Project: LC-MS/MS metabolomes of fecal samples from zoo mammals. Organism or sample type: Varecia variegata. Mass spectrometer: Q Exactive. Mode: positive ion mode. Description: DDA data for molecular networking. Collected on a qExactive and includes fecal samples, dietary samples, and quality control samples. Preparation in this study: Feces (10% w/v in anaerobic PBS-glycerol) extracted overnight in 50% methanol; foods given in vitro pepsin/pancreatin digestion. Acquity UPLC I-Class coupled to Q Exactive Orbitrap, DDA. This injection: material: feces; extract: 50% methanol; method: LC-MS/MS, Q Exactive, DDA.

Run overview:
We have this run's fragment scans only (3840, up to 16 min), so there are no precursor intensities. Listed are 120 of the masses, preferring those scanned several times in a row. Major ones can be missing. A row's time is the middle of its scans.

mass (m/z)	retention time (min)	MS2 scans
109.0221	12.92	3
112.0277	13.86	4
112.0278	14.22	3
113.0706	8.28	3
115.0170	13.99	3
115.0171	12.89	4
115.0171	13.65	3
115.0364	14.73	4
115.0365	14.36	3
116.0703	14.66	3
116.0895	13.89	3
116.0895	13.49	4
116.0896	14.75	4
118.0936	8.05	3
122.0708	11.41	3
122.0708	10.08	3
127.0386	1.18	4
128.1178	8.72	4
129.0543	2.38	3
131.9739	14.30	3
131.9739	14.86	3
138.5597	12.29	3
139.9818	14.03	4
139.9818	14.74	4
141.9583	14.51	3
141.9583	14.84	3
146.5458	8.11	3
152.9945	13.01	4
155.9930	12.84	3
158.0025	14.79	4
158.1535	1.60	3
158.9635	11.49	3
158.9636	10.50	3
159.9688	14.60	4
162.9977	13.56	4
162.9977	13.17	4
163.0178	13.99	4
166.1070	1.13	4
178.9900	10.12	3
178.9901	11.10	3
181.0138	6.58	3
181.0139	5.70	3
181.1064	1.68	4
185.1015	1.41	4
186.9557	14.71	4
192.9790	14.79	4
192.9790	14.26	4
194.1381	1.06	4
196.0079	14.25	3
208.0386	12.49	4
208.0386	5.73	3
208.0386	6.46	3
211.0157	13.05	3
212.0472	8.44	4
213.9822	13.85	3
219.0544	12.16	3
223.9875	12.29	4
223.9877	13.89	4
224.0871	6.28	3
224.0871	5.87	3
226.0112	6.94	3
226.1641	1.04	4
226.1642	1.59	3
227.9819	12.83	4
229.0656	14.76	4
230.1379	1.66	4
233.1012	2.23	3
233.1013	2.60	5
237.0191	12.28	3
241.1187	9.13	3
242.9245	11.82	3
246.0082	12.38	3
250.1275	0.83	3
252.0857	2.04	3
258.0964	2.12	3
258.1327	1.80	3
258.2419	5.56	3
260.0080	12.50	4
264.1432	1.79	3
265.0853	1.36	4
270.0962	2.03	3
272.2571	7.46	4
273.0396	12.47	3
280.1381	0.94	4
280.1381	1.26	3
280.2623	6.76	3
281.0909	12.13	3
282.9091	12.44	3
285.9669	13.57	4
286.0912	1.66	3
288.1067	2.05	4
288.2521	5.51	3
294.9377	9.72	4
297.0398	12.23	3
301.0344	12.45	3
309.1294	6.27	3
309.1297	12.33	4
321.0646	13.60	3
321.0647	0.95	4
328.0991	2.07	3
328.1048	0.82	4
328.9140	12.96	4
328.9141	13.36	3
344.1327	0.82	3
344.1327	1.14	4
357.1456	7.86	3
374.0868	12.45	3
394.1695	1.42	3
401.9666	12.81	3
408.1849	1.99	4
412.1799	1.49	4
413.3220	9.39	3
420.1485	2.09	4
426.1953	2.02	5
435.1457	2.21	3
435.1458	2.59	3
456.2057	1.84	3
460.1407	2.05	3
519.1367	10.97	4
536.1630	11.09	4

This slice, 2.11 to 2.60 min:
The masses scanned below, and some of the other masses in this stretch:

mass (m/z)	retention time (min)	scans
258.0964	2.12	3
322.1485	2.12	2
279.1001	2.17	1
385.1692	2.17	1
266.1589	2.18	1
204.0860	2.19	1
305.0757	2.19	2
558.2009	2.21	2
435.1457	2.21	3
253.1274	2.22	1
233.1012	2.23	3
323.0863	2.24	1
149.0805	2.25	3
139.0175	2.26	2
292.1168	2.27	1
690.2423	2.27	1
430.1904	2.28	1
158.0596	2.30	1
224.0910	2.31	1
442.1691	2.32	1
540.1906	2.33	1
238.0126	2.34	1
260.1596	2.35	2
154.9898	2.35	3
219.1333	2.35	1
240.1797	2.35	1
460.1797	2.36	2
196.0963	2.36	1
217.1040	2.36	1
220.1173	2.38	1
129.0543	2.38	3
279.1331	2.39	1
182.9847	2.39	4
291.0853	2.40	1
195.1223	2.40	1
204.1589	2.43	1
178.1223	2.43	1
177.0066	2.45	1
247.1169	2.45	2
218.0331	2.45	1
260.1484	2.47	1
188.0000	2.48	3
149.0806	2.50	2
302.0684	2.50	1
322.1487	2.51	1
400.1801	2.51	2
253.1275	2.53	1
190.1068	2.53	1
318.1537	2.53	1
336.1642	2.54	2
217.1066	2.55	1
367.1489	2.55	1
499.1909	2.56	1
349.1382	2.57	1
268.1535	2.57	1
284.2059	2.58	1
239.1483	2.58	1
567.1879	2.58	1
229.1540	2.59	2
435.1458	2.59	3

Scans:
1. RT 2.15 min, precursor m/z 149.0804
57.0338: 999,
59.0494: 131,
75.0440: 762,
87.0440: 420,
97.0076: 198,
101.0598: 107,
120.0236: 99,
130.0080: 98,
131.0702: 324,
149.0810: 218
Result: The ion is C6H13O4+.
Annotated peaks:
57.0338 = C3H5O+
59.0494 = C3H7O+
75.0440 = C3H7O2+
87.0440 = C4H7O2+
101.0598 = C5H9O2+
131.0702 = C6H11O3+
149.0810 = C6H13O4+ precursor

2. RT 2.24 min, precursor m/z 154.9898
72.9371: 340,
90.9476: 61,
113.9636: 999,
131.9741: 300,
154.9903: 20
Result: Reads as inorganic or metal-containing ion.

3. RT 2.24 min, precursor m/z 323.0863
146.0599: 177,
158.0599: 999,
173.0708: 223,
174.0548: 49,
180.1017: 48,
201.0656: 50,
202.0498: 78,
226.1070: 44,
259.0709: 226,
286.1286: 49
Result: The ion is C14H15N2O7+. This ion alone may not settle the call.
Annotated peaks:
146.0599 = C9H8NO+
158.0599 = C10H8NO+
173.0708 = C10H9N2O+
174.0548 = C10H8NO2+
201.0656 = C11H9N2O2+
202.0498 = C11H8NO3+
259.0709 = C13H11N2O4+

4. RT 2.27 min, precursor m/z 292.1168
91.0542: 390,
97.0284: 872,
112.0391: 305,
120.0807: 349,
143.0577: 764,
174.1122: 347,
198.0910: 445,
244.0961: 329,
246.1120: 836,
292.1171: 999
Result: Best ion formula, uncertain: C15H18NO5+.
Annotated peaks:
91.0542 = C7H7+
97.0284 = C5H5O2+
112.0391 = C5H6NO2+
120.0807 = C8H10N+
198.0910 = C13H12NO+
244.0961 = C14H14NO3+
246.1120 = C14H16NO3+
292.1171 = C15H18NO5+ precursor

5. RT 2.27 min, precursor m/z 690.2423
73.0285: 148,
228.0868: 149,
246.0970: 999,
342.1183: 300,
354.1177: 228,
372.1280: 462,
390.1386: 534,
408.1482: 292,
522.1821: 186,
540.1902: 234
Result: Best ion formula, uncertain: C26H44NO20+.
Annotated peaks:
73.0285 = C3H5O2+
228.0868 = C10H14NO5+
246.0970 = C10H16NO6+
342.1183 = C15H20NO8+
354.1177 = C16H20NO8+
372.1280 = C16H22NO9+
390.1386 = C16H24NO10+
522.1821 = C21H32NO14+

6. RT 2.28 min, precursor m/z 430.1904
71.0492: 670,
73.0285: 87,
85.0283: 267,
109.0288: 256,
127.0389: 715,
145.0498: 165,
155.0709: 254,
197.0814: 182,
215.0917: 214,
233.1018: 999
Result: Ion C16H32NO12+, likely [M+NH4]+ of C16H28O12; structure open. Likely class: Organooxygen compounds.
Annotated peaks:
71.0492 = C4H7O+
73.0285 = C3H5O2+
85.0283 = C4H5O2+
109.0288 = C6H5O2+
127.0389 = C6H7O3+
145.0498 = C6H9O4+
155.0709 = C8H11O3+
197.0814 = C10H13O4+
215.0917 = C10H15O5+
233.1018 = C10H17O6+
Structure candidates for C16H28O12 [M+NH4]+, most likely first:
CC(C)C(=O)OCC1OC(OC2OC(CO)C(O)C(O)C2O)C(O)C(O)C1O 12%
CC(C)C(=O)OC1C(OC2OC(CO)C(O)C(O)C2O)OC(CO)C(O)C1O 10%
CC(C)C(=O)OCC1(OC2OC(CO)C(O)C(O)C2O)OC(CO)C(O)C1O 8%
CC(C)C(=O)OC1C(CO)OC(OC2(CO)OC(CO)C(O)C2O)C(O)C1O 8%
CCCC(=O)OCC1OC(OC2(CO)OC(CO)C(O)C2O)C(O)C(O)C1O 8%
other 54%

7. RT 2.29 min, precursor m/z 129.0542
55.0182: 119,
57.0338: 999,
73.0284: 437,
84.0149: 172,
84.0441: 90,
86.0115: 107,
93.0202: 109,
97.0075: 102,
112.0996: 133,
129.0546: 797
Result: The ion is C6H9O3+.
Annotated peaks:
55.0182 = C3H3O+
57.0338 = C3H5O+
73.0284 = C3H5O2+
129.0546 = C6H9O3+ precursor

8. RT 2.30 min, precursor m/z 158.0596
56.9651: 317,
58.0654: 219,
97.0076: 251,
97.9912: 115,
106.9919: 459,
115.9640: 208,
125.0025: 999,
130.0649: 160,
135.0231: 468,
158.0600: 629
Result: Best ion formula, uncertain: C10H8NO+. May be an in-source fragment.

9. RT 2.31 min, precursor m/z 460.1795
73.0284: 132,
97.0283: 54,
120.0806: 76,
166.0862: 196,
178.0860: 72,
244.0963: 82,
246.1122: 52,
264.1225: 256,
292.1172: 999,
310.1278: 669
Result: The ion is C20H30NO11+.
Annotated peaks:
73.0284 = C3H5O2+
97.0283 = C5H5O2+
120.0806 = C8H10N+
166.0862 = C9H12NO2+
178.0860 = C10H12NO2+
244.0963 = C14H14NO3+
246.1122 = C14H16NO3+
264.1225 = C14H18NO4+
292.1172 = C15H18NO5+
310.1278 = C15H20NO6+

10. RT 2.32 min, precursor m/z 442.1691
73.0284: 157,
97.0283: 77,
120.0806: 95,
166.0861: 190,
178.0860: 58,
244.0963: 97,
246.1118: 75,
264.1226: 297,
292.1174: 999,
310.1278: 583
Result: The ion is C20H28NO10+. This ion alone may not settle the call.
Annotated peaks:
73.0284 = C3H5O2+
97.0283 = C5H5O2+
120.0806 = C8H10N+
166.0861 = C9H12NO2+
178.0860 = C10H12NO2+
244.0963 = C14H14NO3+
246.1118 = C14H16NO3+
264.1226 = C14H18NO4+
292.1174 = C15H18NO5+
310.1278 = C15H20NO6+

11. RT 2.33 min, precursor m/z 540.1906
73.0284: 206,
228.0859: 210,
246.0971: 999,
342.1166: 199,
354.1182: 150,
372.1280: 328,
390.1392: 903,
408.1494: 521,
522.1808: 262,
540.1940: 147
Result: Best ion formula, uncertain: C21H34NO15+.
Annotated peaks:
73.0284 = C3H5O2+
228.0859 = C10H14NO5+
246.0971 = C10H16NO6+
372.1280 = C16H22NO9+
390.1392 = C16H24NO10+
408.1494 = C16H26NO11+
522.1808 = C21H32NO14+
540.1940 = C21H34NO15+ precursor

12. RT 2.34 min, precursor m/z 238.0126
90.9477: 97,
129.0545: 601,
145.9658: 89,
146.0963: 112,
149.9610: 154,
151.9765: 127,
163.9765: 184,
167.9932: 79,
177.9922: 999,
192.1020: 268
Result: Reads as inorganic or metal-containing ion.

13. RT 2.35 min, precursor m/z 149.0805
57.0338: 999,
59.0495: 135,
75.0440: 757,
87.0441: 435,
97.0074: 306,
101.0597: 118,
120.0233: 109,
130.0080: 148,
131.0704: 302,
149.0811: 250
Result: The ion is C6H13O4+.
Annotated peaks:
57.0338 = C3H5O+
59.0495 = C3H7O+
75.0440 = C3H7O2+
87.0441 = C4H7O2+
101.0597 = C5H9O2+
131.0704 = C6H11O3+
149.0811 = C6H13O4+ precursor

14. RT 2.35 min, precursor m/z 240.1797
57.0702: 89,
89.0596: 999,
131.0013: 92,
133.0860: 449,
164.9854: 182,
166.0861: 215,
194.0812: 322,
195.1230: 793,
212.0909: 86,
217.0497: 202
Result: Ion C10H26NO5+, likely [M+NH4]+ of C10H22O5; structure open. Likely class: Organooxygen compounds. This scan alone may not settle the call.
Annotated peaks:
57.0702 = C4H9+
89.0596 = C4H9O2+
195.1230 = C8H19O5+
Structure candidates for C10H22O5 [M+NH4]+, most likely first:
3,6,9,12-Tetraoxatetradecan-1-ol, CCOCCOCCOCCOCCO 39%
other 61%

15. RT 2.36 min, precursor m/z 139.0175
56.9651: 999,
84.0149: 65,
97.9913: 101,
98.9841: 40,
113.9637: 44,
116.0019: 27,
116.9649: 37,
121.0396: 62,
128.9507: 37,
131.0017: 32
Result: Reads as calcium adduct ion (CaC4H7N2O+).

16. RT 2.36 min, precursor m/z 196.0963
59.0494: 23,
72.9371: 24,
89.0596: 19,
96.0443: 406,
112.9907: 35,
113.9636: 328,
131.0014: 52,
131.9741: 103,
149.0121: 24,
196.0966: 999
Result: Best ion formula, uncertain: C10H14NO3+. The call may need more than this one scan.

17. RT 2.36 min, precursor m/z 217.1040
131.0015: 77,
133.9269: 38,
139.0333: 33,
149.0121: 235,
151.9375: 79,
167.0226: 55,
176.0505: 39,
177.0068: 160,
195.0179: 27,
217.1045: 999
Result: The ion is C8H18NaO5+. This ion alone may not settle the call.

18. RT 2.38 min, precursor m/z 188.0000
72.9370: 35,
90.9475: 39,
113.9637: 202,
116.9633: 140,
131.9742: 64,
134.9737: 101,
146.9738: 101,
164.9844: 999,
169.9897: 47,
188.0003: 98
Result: Reads as inorganic or metal-containing ion.

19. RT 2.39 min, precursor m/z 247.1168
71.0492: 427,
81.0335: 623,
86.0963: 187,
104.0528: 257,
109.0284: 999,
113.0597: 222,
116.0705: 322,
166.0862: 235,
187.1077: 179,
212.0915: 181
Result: Small ions: 166.0862 C9H12NO2+, 116.0705 C5H10NO2+, 113.0597 C6H9O2+, 86.0963 C5H12N+, 81.0335 C5H5O+, 71.0492 C4H7O+. Commonly read as 86.0963 (leucine or isoleucine immonium), though other structures fit.

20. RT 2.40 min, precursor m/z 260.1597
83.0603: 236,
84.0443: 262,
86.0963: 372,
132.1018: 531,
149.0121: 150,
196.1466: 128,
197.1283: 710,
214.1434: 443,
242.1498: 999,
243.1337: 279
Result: Ion C11H22N3O4+, likely [M+H]+ of C11H21N3O4; structure open. Likely class: Carboxylic acids and derivatives.
Annotated peaks:
83.0603 = C4H7N2+
84.0443 = C4H6NO+
86.0963 = C5H12N+
132.1018 = C6H14NO2+
197.1283 = C10H17N2O2+
242.1498 = C11H20N3O3+
243.1337 = C11H19N2O4+
Structure candidates for C11H21N3O4 [M+H]+, most likely first:
Gln-Ile, CCC(C)C(NC(=O)C(N)CCC(N)=O)C(=O)O 10%
Gln-Leu, CC(C)CC(NC(=O)C(N)CCC(N)=O)C(=O)O 6%
other 84%

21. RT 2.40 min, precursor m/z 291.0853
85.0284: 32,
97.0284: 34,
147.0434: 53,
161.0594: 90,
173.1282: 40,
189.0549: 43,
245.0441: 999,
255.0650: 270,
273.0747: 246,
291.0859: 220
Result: Ion C15H15O6+, likely [M+H]+ of C15H14O6; structure open.
Annotated peaks:
147.0434 = C9H7O2+
161.0594 = C10H9O2+
189.0549 = C11H9O3+
245.0441 = C13H9O5+
255.0650 = C15H11O4+
273.0747 = C15H13O5+
291.0859 = C15H15O6+ precursor

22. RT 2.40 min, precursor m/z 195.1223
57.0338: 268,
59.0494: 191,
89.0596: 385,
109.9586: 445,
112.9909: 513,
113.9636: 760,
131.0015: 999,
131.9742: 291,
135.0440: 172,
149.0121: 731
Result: Best ion formula, uncertain: C8H19O5+. Some main peaks are unassigned, so the spectrum may be mixed.

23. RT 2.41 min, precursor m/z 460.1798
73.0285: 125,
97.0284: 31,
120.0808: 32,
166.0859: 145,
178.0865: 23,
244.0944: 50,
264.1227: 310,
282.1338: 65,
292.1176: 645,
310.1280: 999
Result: The ion is C20H30NO11+.
Annotated peaks:
73.0285 = C3H5O2+
166.0859 = C9H12NO2+
264.1227 = C14H18NO4+
282.1338 = C14H20NO5+
292.1176 = C15H18NO5+
310.1280 = C15H20NO6+

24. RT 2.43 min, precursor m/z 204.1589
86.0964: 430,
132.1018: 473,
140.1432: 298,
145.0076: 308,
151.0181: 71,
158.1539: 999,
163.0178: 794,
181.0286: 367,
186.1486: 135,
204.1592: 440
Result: Ion C10H22NO3+, likely [M+H]+ of C10H21NO3; structure open. Likely class: Carboxylic acids and derivatives.
Annotated peaks:
86.0964 = C5H12N+
132.1018 = C6H14NO2+
140.1432 = C9H18N+
158.1539 = C9H20NO+
186.1486 = C10H20NO2+
204.1592 = C10H22NO3+ precursor
Structure candidates for C10H21NO3 [M+H]+, most likely first:
2-(3-hydroxybutan-2-ylamino)-4-methylpentanoic acid, CC(C)CC(NC(C)C(C)O)C(=O)O 36%
CCC(C)C(NC(C)C(C)O)C(=O)O (in silico) 5%
other 59%

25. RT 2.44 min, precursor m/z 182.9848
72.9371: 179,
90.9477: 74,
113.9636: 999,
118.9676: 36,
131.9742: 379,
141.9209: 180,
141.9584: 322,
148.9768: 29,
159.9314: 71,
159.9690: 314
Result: Reads as inorganic or metal-containing ion.

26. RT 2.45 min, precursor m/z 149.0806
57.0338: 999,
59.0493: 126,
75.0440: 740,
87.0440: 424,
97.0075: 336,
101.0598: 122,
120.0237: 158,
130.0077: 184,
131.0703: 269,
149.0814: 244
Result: The ion is C6H13O4+.
Annotated peaks:
57.0338 = C3H5O+
59.0493 = C3H7O+
75.0440 = C3H7O2+
87.0440 = C4H7O2+
101.0598 = C5H9O2+
131.0703 = C6H11O3+
149.0814 = C6H13O4+ precursor

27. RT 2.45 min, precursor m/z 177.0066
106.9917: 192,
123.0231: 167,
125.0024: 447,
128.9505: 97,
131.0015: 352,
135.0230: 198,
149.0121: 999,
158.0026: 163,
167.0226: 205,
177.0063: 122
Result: Reads as calcium adduct ion (CaC5H8NO2Na+).

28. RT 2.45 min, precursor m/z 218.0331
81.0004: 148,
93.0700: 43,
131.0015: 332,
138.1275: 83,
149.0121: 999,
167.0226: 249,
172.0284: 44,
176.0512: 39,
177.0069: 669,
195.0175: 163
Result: Reads as metal adduct ion.

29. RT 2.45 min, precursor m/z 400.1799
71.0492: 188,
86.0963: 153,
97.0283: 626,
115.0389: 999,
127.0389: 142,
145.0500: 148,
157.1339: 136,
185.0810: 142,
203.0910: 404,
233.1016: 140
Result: Ion C15H30NO11+, likely [M+NH4]+ of C15H26O11; structure open.
Annotated peaks:
71.0492 = C4H7O+
97.0283 = C5H5O2+
115.0389 = C5H7O3+
127.0389 = C6H7O3+
145.0500 = C6H9O4+
185.0810 = C9H13O4+
203.0910 = C9H15O5+
233.1016 = C10H17O6+

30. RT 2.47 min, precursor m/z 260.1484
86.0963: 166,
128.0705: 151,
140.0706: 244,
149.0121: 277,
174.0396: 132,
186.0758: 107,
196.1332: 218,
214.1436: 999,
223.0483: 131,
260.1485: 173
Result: Ion C12H22NO5+, likely [M+H]+ of C12H21NO5; structure open. Likely class: Carboxylic acids and derivatives.
Annotated peaks:
86.0963 = C5H12N+
128.0705 = C6H10NO2+
140.0706 = C7H10NO2+
174.0396 = C6H8NO5+
186.0758 = C8H12NO4+
196.1332 = C11H18NO2+
214.1436 = C11H20NO3+
260.1485 = C12H22NO5+ precursor

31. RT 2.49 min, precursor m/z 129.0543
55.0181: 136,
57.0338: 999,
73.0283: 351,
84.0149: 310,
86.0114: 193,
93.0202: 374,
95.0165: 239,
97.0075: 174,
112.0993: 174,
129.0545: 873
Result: The ion is C6H9O3+.
Annotated peaks:
55.0181 = C3H3O+
57.0338 = C3H5O+
73.0283 = C3H5O2+
129.0545 = C6H9O3+ precursor

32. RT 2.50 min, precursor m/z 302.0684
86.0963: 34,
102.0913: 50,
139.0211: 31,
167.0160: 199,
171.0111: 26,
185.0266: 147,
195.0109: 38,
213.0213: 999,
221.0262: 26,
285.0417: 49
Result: The ion is C12H16NO6S+. Likely class: Carboxylic acids and derivatives.
Annotated peaks:
102.0913 = C5H12NO+
167.0160 = C8H7O2S+
185.0266 = C8H9O3S+
213.0213 = C9H9O4S+
285.0417 = C12H13O6S+

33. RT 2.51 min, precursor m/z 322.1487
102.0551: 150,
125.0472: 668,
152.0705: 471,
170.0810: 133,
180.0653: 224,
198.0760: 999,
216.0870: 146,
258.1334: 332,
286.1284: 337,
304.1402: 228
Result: Best ion formula, uncertain: C13H24NO8+.
Annotated peaks:
102.0551 = C4H8NO2+
125.0472 = C6H7NO2+•
152.0705 = C8H10NO2+
170.0810 = C8H12NO3+
216.0870 = C9H14NO5+
258.1334 = C12H20NO5+
286.1284 = C13H20NO6+

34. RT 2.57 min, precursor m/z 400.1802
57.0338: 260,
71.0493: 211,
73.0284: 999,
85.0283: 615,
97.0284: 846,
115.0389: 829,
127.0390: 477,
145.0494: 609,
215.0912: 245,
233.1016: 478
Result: Ion C15H30NO11+, likely [M+NH4]+ of C15H26O11; structure open.
Annotated peaks:
57.0338 = C3H5O+
71.0493 = C4H7O+
73.0284 = C3H5O2+
85.0283 = C4H5O2+
97.0284 = C5H5O2+
115.0389 = C5H7O3+
127.0390 = C6H7O3+
145.0494 = C6H9O4+
215.0912 = C10H15O5+
233.1016 = C10H17O6+

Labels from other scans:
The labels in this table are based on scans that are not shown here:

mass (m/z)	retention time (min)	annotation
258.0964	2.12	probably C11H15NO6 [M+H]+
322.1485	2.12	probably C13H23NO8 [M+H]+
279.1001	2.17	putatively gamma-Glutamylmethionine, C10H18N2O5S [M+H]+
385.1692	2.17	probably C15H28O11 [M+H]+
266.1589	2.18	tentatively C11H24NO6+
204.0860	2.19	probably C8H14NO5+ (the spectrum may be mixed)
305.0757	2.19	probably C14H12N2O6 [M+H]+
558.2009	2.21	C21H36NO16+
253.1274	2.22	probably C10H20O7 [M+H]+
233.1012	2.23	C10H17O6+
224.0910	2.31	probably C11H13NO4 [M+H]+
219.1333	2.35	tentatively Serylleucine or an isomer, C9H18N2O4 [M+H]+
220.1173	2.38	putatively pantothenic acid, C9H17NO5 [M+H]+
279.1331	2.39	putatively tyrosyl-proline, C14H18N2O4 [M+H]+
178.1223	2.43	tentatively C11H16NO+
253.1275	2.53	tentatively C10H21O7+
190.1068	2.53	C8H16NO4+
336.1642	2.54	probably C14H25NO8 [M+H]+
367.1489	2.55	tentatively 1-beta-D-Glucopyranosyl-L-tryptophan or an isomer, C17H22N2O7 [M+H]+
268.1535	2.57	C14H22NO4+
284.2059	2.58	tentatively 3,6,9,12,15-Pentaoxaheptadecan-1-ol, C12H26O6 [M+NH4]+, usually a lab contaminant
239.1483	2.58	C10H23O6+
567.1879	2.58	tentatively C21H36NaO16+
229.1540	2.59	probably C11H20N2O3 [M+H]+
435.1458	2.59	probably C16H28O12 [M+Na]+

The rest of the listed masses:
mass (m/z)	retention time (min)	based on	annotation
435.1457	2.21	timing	probably [M+Na]+ of the molecule that gives 430.1904 (C16H28O12)
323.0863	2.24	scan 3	probably C14H15N2O7+
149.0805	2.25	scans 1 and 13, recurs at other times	C6H13O4+ (perhaps background, or a peak's tail)
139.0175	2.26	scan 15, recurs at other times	probably a calcium adduct ion (perhaps background, or a peak's tail)
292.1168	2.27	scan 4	tentatively C15H18NO5+
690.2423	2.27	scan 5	tentatively C26H44NO20+
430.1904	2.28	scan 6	probably C16H28O12 [M+NH4]+
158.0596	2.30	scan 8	tentatively C10H8NO+
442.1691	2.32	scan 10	probably C20H28NO10+
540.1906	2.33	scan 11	tentatively C21H34NO15+
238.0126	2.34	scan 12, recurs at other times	probably an inorganic or metal-containing ion (perhaps background, or a peak's tail)
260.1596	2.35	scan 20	probably C11H21N3O4 [M+H]+
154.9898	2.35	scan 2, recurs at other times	probably an inorganic or metal-containing ion (perhaps background, or a peak's tail)
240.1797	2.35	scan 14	probably C10H22O5 [M+NH4]+
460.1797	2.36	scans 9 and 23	C20H30NO11+
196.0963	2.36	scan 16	tentatively C10H14NO3+
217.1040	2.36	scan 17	probably C8H18NaO5+
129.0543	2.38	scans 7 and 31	C6H9O3+
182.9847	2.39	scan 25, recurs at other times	probably an inorganic or metal-containing ion (perhaps background, or a peak's tail)
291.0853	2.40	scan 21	probably C15H14O6 [M+H]+
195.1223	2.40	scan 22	tentatively C8H19O5+ (the spectrum may be mixed)
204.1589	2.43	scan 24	probably C10H21NO3 [M+H]+
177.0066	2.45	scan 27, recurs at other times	probably a calcium adduct ion (perhaps background, or a peak's tail)
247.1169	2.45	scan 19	unknown
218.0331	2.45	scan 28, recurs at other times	probably a metal adduct ion (perhaps background, or a peak's tail)
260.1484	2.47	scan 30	probably C12H21NO5 [M+H]+
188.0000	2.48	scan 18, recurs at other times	probably an inorganic or metal-containing ion (perhaps background, or a peak's tail)
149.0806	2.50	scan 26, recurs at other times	C6H13O4+ (perhaps background, or a peak's tail)
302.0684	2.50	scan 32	C12H16NO6S+
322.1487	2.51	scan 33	tentatively C13H24NO8+
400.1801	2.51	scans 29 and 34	probably C15H26O11 [M+NH4]+
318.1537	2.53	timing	probably [M+H-H2O]+ of the molecule that gives 336.1642 (C14H25NO8)
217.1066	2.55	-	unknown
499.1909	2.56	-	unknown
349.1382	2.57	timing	probably [M+H-H2O]+ of the molecule that gives 367.1489 (tentatively 1-beta-D-Glucopyranosyl-L-tryptophan or an isomer)

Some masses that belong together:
- At 2.28 min, 2 masses probably come from one molecule, C16H28O12: 430.1904 [M+NH4]+ and 435.1457 [M+Na]+.
- At 2.54 min, 2 masses probably come from one molecule, C14H25NO8: 336.1642 [M+H]+ and 318.1537 [M+H-H2O]+.
- At 2.55 min, 2 masses probably come from one molecule, tentatively 1-beta-D-Glucopyranosyl-L-tryptophan or an isomer (C17H22N2O7): 367.1489 [M+H]+ and 349.1382 [M+H-H2O]+.